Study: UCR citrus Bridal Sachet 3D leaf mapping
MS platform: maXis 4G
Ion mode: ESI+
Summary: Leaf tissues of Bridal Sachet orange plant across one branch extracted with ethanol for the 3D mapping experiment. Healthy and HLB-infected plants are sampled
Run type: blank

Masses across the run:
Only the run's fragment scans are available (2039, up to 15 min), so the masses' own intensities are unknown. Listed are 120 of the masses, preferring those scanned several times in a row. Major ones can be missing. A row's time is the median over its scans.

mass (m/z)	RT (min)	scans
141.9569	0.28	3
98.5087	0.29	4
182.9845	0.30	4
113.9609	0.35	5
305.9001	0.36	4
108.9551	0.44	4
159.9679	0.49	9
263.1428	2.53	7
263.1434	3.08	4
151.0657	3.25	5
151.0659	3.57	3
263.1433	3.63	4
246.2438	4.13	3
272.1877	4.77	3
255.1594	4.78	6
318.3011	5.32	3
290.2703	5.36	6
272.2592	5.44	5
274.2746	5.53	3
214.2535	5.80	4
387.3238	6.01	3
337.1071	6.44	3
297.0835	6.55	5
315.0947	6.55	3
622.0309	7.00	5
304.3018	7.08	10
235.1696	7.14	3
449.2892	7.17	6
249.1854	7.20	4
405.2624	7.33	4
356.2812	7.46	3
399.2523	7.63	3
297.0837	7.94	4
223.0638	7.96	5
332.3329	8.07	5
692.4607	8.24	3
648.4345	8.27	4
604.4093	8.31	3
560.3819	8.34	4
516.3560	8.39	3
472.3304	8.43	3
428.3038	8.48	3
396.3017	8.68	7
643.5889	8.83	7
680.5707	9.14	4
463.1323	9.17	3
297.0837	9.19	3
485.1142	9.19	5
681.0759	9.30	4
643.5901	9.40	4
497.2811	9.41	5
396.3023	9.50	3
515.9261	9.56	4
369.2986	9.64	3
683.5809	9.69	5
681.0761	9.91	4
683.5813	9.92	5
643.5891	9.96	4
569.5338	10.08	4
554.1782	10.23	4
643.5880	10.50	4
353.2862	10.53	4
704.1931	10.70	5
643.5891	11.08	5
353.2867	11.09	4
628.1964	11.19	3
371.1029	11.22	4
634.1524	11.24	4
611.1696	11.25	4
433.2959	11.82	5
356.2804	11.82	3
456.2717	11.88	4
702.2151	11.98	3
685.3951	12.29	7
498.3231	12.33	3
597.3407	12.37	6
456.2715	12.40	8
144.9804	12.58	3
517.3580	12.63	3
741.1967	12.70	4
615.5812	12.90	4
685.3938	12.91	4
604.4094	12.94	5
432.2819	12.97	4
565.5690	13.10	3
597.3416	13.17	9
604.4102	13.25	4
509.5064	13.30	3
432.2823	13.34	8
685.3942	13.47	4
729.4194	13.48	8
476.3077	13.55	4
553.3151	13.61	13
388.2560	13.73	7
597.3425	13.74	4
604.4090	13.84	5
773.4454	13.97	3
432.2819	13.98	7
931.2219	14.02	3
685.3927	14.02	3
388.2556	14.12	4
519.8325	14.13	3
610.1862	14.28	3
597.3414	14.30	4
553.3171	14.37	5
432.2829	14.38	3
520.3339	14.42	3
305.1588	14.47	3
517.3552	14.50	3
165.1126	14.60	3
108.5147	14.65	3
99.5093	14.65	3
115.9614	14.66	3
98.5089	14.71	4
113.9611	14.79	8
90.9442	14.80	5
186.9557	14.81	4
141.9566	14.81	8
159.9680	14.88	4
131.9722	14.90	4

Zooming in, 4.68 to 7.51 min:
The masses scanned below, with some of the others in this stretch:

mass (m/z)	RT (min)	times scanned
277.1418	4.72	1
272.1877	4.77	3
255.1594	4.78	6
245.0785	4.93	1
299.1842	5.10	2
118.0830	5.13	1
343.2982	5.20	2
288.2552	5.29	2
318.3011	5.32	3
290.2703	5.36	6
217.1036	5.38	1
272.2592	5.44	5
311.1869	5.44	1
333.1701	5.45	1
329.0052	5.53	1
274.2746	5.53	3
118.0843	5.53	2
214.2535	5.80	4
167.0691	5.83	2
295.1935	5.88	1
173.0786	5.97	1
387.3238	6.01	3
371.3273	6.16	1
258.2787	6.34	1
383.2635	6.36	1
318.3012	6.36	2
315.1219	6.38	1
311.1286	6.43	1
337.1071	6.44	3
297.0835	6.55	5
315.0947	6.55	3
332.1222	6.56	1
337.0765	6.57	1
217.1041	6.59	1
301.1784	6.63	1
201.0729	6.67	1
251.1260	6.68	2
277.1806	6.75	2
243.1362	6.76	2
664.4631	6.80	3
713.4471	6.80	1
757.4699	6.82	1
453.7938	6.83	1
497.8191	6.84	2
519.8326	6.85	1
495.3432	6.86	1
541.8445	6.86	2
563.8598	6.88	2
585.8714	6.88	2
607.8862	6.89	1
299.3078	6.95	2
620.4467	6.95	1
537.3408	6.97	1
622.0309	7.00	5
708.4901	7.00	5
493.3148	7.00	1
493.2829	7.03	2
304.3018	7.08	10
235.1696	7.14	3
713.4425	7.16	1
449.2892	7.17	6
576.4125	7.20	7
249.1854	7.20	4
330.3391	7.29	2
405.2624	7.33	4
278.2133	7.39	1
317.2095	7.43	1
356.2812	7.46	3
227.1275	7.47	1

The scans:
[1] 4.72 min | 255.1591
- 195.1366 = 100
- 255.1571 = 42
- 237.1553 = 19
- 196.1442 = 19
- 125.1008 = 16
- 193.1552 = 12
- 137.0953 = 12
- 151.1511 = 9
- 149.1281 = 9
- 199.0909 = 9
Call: Precursor loses C2H4O2 to 195.1366. Fragments: 195.1366 C12H19O2+, 137.0953 C9H13O+. Ion C14H23O4+, likely [M+H]+ of C14H22O4; structure open. Confidence 0.74.

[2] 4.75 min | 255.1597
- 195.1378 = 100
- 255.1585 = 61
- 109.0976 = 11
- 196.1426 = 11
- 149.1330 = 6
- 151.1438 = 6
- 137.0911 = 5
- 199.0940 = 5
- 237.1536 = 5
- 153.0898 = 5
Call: Precursor loses C2H4O2 to 195.1378. Ion C14H23O4+, likely [M+H]+ of C14H22O4; structure open. Confidence 0.87.

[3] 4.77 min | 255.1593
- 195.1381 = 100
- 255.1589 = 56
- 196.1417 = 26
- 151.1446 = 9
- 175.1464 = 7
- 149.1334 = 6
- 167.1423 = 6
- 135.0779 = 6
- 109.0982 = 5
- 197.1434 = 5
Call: Precursor loses C2H4O2 to 195.1381. Tentative composition C14H23O4+. A better scan would help confirm this. Confidence 0.74.

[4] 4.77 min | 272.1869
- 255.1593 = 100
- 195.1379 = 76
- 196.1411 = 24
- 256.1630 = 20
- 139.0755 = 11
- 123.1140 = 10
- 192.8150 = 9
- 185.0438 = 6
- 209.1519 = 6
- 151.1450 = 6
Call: Appears at about the same time as scan 1, and the two masses fit one molecule, C14H22O4, as [M+H]+ there and [M+NH4]+ here. From this scan alone: Precursor loses NH3 to 255.1593. Tentative formulas, best first: C14H26NO4+ 0.54. If C14H26NO4+: assigned product ions: 255.1593 C14H23O4+, 209.1519 C13H21O2+, 195.1379 C12H19O2+, 139.0755 C8H11O2+.

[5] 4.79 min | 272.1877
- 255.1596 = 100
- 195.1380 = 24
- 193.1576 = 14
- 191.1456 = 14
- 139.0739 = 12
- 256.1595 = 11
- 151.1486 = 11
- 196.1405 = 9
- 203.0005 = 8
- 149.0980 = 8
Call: Elutes with scan 1, and together they fit one molecule, C14H22O4, as [M+H]+ there and [M+NH4]+ here. The ion is then C14H26NO4+.

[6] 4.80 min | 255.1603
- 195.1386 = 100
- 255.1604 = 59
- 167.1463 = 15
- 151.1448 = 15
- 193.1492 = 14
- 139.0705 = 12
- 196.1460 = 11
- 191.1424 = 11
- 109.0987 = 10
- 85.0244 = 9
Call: Precursor loses C2H4O2 to 195.1386, CH2O2 + H2O to 191.1424. Ion C14H23O4+, likely [M+H]+ of C14H22O4; structure open. A better scan would help confirm this. Confidence 0.85.

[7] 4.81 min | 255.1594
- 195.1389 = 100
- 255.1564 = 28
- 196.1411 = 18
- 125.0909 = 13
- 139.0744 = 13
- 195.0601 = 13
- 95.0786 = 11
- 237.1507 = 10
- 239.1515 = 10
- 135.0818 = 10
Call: Precursor loses C2H4O2 to 195.1389. Tentative composition C14H23O4+. Confidence 0.53.

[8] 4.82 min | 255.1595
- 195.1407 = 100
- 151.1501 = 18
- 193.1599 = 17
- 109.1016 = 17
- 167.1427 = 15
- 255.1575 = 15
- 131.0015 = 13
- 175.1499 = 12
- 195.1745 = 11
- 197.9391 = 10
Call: Precursor loses C6H10O4 to 109.1016. The ion is C14H23O4+. A better scan would help confirm this. Some main peaks are unassigned, so the spectrum may be mixed.

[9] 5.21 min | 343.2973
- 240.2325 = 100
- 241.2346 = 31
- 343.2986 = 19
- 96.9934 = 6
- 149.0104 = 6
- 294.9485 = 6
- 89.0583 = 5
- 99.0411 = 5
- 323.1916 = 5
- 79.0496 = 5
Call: Tentative composition C19H39N2O3+. Confidence 0.67.

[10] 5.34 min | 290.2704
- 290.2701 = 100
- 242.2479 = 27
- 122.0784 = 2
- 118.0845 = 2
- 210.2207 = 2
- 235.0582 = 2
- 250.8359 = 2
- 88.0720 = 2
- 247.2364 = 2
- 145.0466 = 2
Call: Tentative formulas, best first: C16H36NO3+ 0.26.

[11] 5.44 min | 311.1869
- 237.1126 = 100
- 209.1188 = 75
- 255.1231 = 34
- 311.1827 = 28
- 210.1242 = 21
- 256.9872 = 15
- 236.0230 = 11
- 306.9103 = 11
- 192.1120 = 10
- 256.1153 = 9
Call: Precursor loses C4H8 to 255.1231. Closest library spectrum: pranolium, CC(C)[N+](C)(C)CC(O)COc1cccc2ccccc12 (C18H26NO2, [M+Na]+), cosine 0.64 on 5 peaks; too weak to name it.

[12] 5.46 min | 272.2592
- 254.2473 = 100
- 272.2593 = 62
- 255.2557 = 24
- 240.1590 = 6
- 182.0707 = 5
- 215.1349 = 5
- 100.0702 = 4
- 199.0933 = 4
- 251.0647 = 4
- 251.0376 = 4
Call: Precursor loses H2O to 254.2473. Tentative formulas, best first: C16H34NO2+ 0.79. Top candidate: [M+H]+ of C16H33NO2.

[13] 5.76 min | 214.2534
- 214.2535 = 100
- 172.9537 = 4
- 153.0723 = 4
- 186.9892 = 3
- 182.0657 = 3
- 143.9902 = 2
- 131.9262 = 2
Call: Tentative composition C14H32N+.

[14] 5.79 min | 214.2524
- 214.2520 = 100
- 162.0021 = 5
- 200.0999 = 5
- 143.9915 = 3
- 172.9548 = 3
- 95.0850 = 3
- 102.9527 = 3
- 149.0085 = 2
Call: Tentative composition C14H32N+.

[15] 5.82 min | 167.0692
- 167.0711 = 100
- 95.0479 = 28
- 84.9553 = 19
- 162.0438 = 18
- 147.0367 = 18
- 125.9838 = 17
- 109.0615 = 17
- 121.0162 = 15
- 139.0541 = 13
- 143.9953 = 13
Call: Tentative composition C9H11O3+. A better scan would help confirm this. Some main peaks are unassigned, so the spectrum may be mixed.

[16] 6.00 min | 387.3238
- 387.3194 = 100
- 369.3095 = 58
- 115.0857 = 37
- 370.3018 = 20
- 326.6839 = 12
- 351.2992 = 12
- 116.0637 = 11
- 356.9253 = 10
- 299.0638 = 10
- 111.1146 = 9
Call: Precursor loses 2 H2O to 351.2992. Tentative composition C21H43N2O4+.

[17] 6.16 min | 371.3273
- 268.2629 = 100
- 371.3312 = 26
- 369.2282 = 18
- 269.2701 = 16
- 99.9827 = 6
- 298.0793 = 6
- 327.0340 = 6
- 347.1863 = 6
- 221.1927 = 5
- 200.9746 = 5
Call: The ion is C21H43N2O3+. A better scan would help confirm this. Confidence 0.97.

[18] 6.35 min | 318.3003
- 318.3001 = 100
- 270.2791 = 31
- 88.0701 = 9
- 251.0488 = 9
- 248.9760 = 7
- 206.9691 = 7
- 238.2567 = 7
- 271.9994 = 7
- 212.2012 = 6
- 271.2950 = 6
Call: Tentative composition C18H40NO3+.

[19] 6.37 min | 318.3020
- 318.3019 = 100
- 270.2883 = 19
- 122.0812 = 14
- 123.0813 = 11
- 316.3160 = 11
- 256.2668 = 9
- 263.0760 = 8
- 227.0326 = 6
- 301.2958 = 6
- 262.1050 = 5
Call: Tentative composition C18H40NO3+. A better scan would help confirm this.

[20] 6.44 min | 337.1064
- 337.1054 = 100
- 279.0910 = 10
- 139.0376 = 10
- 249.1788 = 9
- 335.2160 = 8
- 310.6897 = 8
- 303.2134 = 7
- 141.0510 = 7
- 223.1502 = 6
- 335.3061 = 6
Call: Tentative composition C18H18NaO5+. Another ion of the same compound would help confirm this.

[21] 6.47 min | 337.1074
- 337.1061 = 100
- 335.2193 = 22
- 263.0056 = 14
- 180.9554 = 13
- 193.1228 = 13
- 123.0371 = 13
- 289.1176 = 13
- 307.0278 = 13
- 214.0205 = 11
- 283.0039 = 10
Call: Tentative composition C18H18NaO5+. Another ion of the same compound would help confirm this.

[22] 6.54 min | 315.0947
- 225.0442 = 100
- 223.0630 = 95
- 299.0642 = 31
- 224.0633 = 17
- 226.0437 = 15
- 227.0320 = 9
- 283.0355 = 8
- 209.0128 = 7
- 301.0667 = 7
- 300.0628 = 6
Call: Reads as siloxane background ion. Confidence 0.95.

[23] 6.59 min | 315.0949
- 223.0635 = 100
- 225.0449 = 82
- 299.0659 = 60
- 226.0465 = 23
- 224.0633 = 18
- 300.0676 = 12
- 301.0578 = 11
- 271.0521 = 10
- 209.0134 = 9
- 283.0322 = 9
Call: Reads as siloxane background ion. Confidence 0.95.

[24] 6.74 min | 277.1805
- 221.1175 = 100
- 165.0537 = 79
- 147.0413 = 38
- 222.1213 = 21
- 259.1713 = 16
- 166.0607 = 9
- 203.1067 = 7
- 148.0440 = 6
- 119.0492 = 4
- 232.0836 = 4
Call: Precursor loses C4H8 to 221.1175. Tentatively 3,5-Di-tert-butyl-4-hydroxycinnamic acid, (E)-, CC(C)(C)c1cc(C=CC(=O)O)cc(C(C)(C)C)c1O (C17H24O3, [M+H]+). A better scan would help confirm this. Confidence 0.66.
Chance of each structure for C17H24O3 [M+H]+:
- 3,5-Di-tert-butyl-4-hydroxycinnamic acid, (E)-, CC(C)(C)c1cc(C=CC(=O)O)cc(C(C)(C)C)c1O 66%
- 6,8-ditert-butyl-2-hydroxy-2,3-dihydrochromen-4-one, CC(C)(C)c1cc2c(c(C(C)(C)C)c1)OC(O)CC2=O 4%
- not listed 30%

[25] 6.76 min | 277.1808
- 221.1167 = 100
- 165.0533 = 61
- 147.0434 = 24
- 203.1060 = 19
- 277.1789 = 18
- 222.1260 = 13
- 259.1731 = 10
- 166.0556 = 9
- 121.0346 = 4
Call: Precursor loses C4H8 to 221.1167. Tentatively 3,5-Di-tert-butyl-4-hydroxycinnamic acid, (E)-, CC(C)(C)c1cc(C=CC(=O)O)cc(C(C)(C)C)c1O (C17H24O3, [M+H]+). Confidence 0.67.
Chance of each structure for C17H24O3 [M+H]+:
- 3,5-Di-tert-butyl-4-hydroxycinnamic acid, (E)-, CC(C)(C)c1cc(C=CC(=O)O)cc(C(C)(C)C)c1O 67%
- 6,8-ditert-butyl-2-hydroxy-2,3-dihydrochromen-4-one, CC(C)(C)c1cc2c(c(C(C)(C)C)c1)OC(O)CC2=O 4%
- not listed 29%

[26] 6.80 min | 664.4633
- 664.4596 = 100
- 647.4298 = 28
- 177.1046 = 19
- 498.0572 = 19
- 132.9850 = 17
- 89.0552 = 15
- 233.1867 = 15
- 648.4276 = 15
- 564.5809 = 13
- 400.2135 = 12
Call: The ion is C34H66NO11+. A better scan would help confirm this.

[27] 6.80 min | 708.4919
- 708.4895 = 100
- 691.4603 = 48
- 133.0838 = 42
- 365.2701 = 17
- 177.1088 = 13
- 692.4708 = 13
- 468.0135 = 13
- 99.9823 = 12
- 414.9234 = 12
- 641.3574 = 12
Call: Precursor loses NH3 to 691.4603. The ion is C36H70NO12+. A better scan would help confirm this.

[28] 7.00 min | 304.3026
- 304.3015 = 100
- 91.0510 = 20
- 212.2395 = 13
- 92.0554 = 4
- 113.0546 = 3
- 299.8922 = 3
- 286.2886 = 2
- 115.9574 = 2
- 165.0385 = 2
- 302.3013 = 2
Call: Tentative composition C21H38N+. A better scan would help confirm this.

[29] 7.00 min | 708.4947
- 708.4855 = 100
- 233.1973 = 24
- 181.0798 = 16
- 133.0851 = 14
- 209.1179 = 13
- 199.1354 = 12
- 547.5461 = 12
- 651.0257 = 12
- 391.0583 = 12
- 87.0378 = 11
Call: Tentative composition C36H70NO12+. A better scan would help confirm this.

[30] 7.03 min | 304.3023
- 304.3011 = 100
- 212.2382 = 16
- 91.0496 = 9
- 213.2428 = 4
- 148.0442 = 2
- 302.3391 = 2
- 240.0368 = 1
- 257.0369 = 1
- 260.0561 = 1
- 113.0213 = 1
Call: Tentative composition C21H38N+. A better scan would help confirm this. Confidence 0.88.

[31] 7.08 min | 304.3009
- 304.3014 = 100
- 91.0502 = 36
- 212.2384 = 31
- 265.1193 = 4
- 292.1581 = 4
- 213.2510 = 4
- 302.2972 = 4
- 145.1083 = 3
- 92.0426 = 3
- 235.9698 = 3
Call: Tentative composition C21H38N+.

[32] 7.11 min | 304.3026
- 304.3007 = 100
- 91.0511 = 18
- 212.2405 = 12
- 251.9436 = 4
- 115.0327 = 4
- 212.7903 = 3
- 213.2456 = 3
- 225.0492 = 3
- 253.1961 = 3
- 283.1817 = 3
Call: Tentative composition C21H38N+. A better scan would help confirm this.

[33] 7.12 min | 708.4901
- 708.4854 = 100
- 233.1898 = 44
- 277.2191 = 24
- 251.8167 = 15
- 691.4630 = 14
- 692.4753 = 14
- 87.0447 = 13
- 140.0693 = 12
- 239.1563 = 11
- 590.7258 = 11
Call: Precursor loses NH3 to 691.4630. Low-mass fragments fit 87.0447 C4H7O2+.

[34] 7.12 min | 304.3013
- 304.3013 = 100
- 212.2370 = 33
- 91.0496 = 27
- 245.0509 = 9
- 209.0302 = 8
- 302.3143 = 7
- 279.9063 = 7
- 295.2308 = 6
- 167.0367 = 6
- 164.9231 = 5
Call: Tentative composition C21H38N+.

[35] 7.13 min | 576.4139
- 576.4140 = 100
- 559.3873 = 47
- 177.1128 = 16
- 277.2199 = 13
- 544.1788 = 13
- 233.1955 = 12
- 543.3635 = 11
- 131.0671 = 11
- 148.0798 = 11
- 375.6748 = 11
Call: Precursor loses NH3 to 559.3873. The ion is C30H58NO9+. A better scan would help confirm this.

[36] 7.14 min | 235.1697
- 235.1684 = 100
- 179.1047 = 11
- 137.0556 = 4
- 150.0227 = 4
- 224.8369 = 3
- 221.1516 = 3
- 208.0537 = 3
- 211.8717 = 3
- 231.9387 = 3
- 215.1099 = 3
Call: Tentative composition C15H23O2+. Another ion of the same compound would help confirm this.

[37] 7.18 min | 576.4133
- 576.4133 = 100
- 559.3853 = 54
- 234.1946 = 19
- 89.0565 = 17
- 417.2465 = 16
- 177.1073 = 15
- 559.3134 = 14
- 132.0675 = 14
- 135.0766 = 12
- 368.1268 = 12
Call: Precursor loses NH3 to 559.3853. The ion is C30H58NO9+. A better scan would help confirm this.

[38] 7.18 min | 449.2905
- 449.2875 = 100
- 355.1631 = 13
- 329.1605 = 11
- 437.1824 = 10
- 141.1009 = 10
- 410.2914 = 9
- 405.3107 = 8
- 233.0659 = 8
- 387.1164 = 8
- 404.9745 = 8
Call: Tentative composition C24H42NaO6+. Another ion of the same compound would help confirm this.

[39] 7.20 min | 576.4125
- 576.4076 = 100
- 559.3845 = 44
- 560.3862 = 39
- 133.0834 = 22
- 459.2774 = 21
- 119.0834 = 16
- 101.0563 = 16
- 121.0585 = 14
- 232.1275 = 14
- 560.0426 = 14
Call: Precursor loses NH3 to 559.3845. The ion is C30H58NO9+. A better scan would help confirm this.

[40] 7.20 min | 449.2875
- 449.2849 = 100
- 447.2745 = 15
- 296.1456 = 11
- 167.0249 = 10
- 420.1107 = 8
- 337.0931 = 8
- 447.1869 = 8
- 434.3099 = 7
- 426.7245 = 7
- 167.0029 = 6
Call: The ion is C24H42NaO6+. Another ion of the same compound would help confirm this.

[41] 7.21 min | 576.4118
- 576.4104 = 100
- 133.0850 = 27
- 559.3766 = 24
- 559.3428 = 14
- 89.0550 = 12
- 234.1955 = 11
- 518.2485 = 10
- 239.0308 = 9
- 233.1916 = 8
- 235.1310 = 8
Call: The ion is C30H58NO9+. A better scan would help confirm this.

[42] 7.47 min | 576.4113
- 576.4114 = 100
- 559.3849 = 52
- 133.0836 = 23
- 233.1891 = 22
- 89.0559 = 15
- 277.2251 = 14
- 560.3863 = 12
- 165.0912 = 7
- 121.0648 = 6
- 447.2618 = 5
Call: Precursor loses NH3 to 559.3849. The ion is C30H58NO9+. A better scan would help confirm this. Confidence 0.98.

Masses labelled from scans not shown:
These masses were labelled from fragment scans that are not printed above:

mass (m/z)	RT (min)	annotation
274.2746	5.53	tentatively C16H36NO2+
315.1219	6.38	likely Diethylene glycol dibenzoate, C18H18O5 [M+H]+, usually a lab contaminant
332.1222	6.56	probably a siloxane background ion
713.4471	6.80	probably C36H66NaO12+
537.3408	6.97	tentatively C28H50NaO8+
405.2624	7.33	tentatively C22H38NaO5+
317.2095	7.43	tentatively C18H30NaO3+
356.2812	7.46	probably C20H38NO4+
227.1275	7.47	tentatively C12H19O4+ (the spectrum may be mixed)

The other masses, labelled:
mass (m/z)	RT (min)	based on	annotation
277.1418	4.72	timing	probably [M+Na]+ of the molecule that gives 255.1594 (C14H22O4)
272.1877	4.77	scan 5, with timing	probably [M+NH4]+ of the molecule that gives 255.1594 (C14H22O4)
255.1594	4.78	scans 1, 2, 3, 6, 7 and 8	probably C14H22O4 [M+H]+
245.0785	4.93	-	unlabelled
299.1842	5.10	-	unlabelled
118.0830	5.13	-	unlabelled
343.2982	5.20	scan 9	tentatively C19H39N2O3+
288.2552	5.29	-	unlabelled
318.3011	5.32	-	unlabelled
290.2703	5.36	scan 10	unlabelled
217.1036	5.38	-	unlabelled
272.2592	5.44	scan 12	unlabelled
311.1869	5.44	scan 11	unlabelled
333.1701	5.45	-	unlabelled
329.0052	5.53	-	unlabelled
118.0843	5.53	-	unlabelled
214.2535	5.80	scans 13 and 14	tentatively C14H32N+
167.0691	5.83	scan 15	tentatively C9H11O3+ (the spectrum may be mixed)
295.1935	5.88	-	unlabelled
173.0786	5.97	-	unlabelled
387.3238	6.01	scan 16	tentatively C21H43N2O4+
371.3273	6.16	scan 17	probably C21H43N2O3+
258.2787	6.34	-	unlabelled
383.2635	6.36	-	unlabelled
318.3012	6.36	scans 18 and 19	tentatively C18H40NO3+
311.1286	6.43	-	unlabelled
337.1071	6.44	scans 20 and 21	tentatively C18H18NaO5+
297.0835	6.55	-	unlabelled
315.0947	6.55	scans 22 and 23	probably a siloxane background ion
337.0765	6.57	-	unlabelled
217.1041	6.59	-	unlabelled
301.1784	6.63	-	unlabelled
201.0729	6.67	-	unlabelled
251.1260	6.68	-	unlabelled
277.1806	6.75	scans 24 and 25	tentatively 3,5-Di-tert-butyl-4-hydroxycinnamic acid, (E)-, C17H24O3 [M+H]+, usually a lab contaminant
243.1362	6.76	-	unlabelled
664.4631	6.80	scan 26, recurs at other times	probably C34H66NO11+ (perhaps background, or a peak's tail)
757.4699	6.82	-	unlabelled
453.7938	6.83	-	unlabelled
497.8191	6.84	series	probably a PEG-type polymer or detergent, in a series with steps of C2H4O
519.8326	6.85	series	probably a PEG-type polymer or detergent, in a series with steps of C2H4O
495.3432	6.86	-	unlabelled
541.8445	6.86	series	probably a PEG-type polymer or detergent, in a series with steps of C2H4O
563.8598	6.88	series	probably a PEG-type polymer or detergent, in a series with steps of C2H4O
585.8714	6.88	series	probably a PEG-type polymer or detergent, in a series with steps of C2H4O
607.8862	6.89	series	probably a PEG-type polymer or detergent, in a series with steps of C2H4O
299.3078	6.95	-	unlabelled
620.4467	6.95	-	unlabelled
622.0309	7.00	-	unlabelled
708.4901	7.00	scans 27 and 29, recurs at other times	probably C36H70NO12+ (perhaps background, or a peak's tail)
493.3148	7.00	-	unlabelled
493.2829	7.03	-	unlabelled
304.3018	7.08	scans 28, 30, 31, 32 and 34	tentatively C21H38N+
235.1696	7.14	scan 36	tentatively C15H23O2+
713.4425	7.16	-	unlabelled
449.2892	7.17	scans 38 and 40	tentatively C24H42NaO6+
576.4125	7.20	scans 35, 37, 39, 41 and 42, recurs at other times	probably C30H58NO9+ (perhaps background, or a peak's tail)
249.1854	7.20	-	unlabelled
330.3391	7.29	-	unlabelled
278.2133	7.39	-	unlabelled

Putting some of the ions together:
- At 4.78 min, 3 masses probably come from one molecule, C14H22O4: 255.1594 [M+H]+, 277.1418 [M+Na]+ and 272.1877 [M+NH4]+.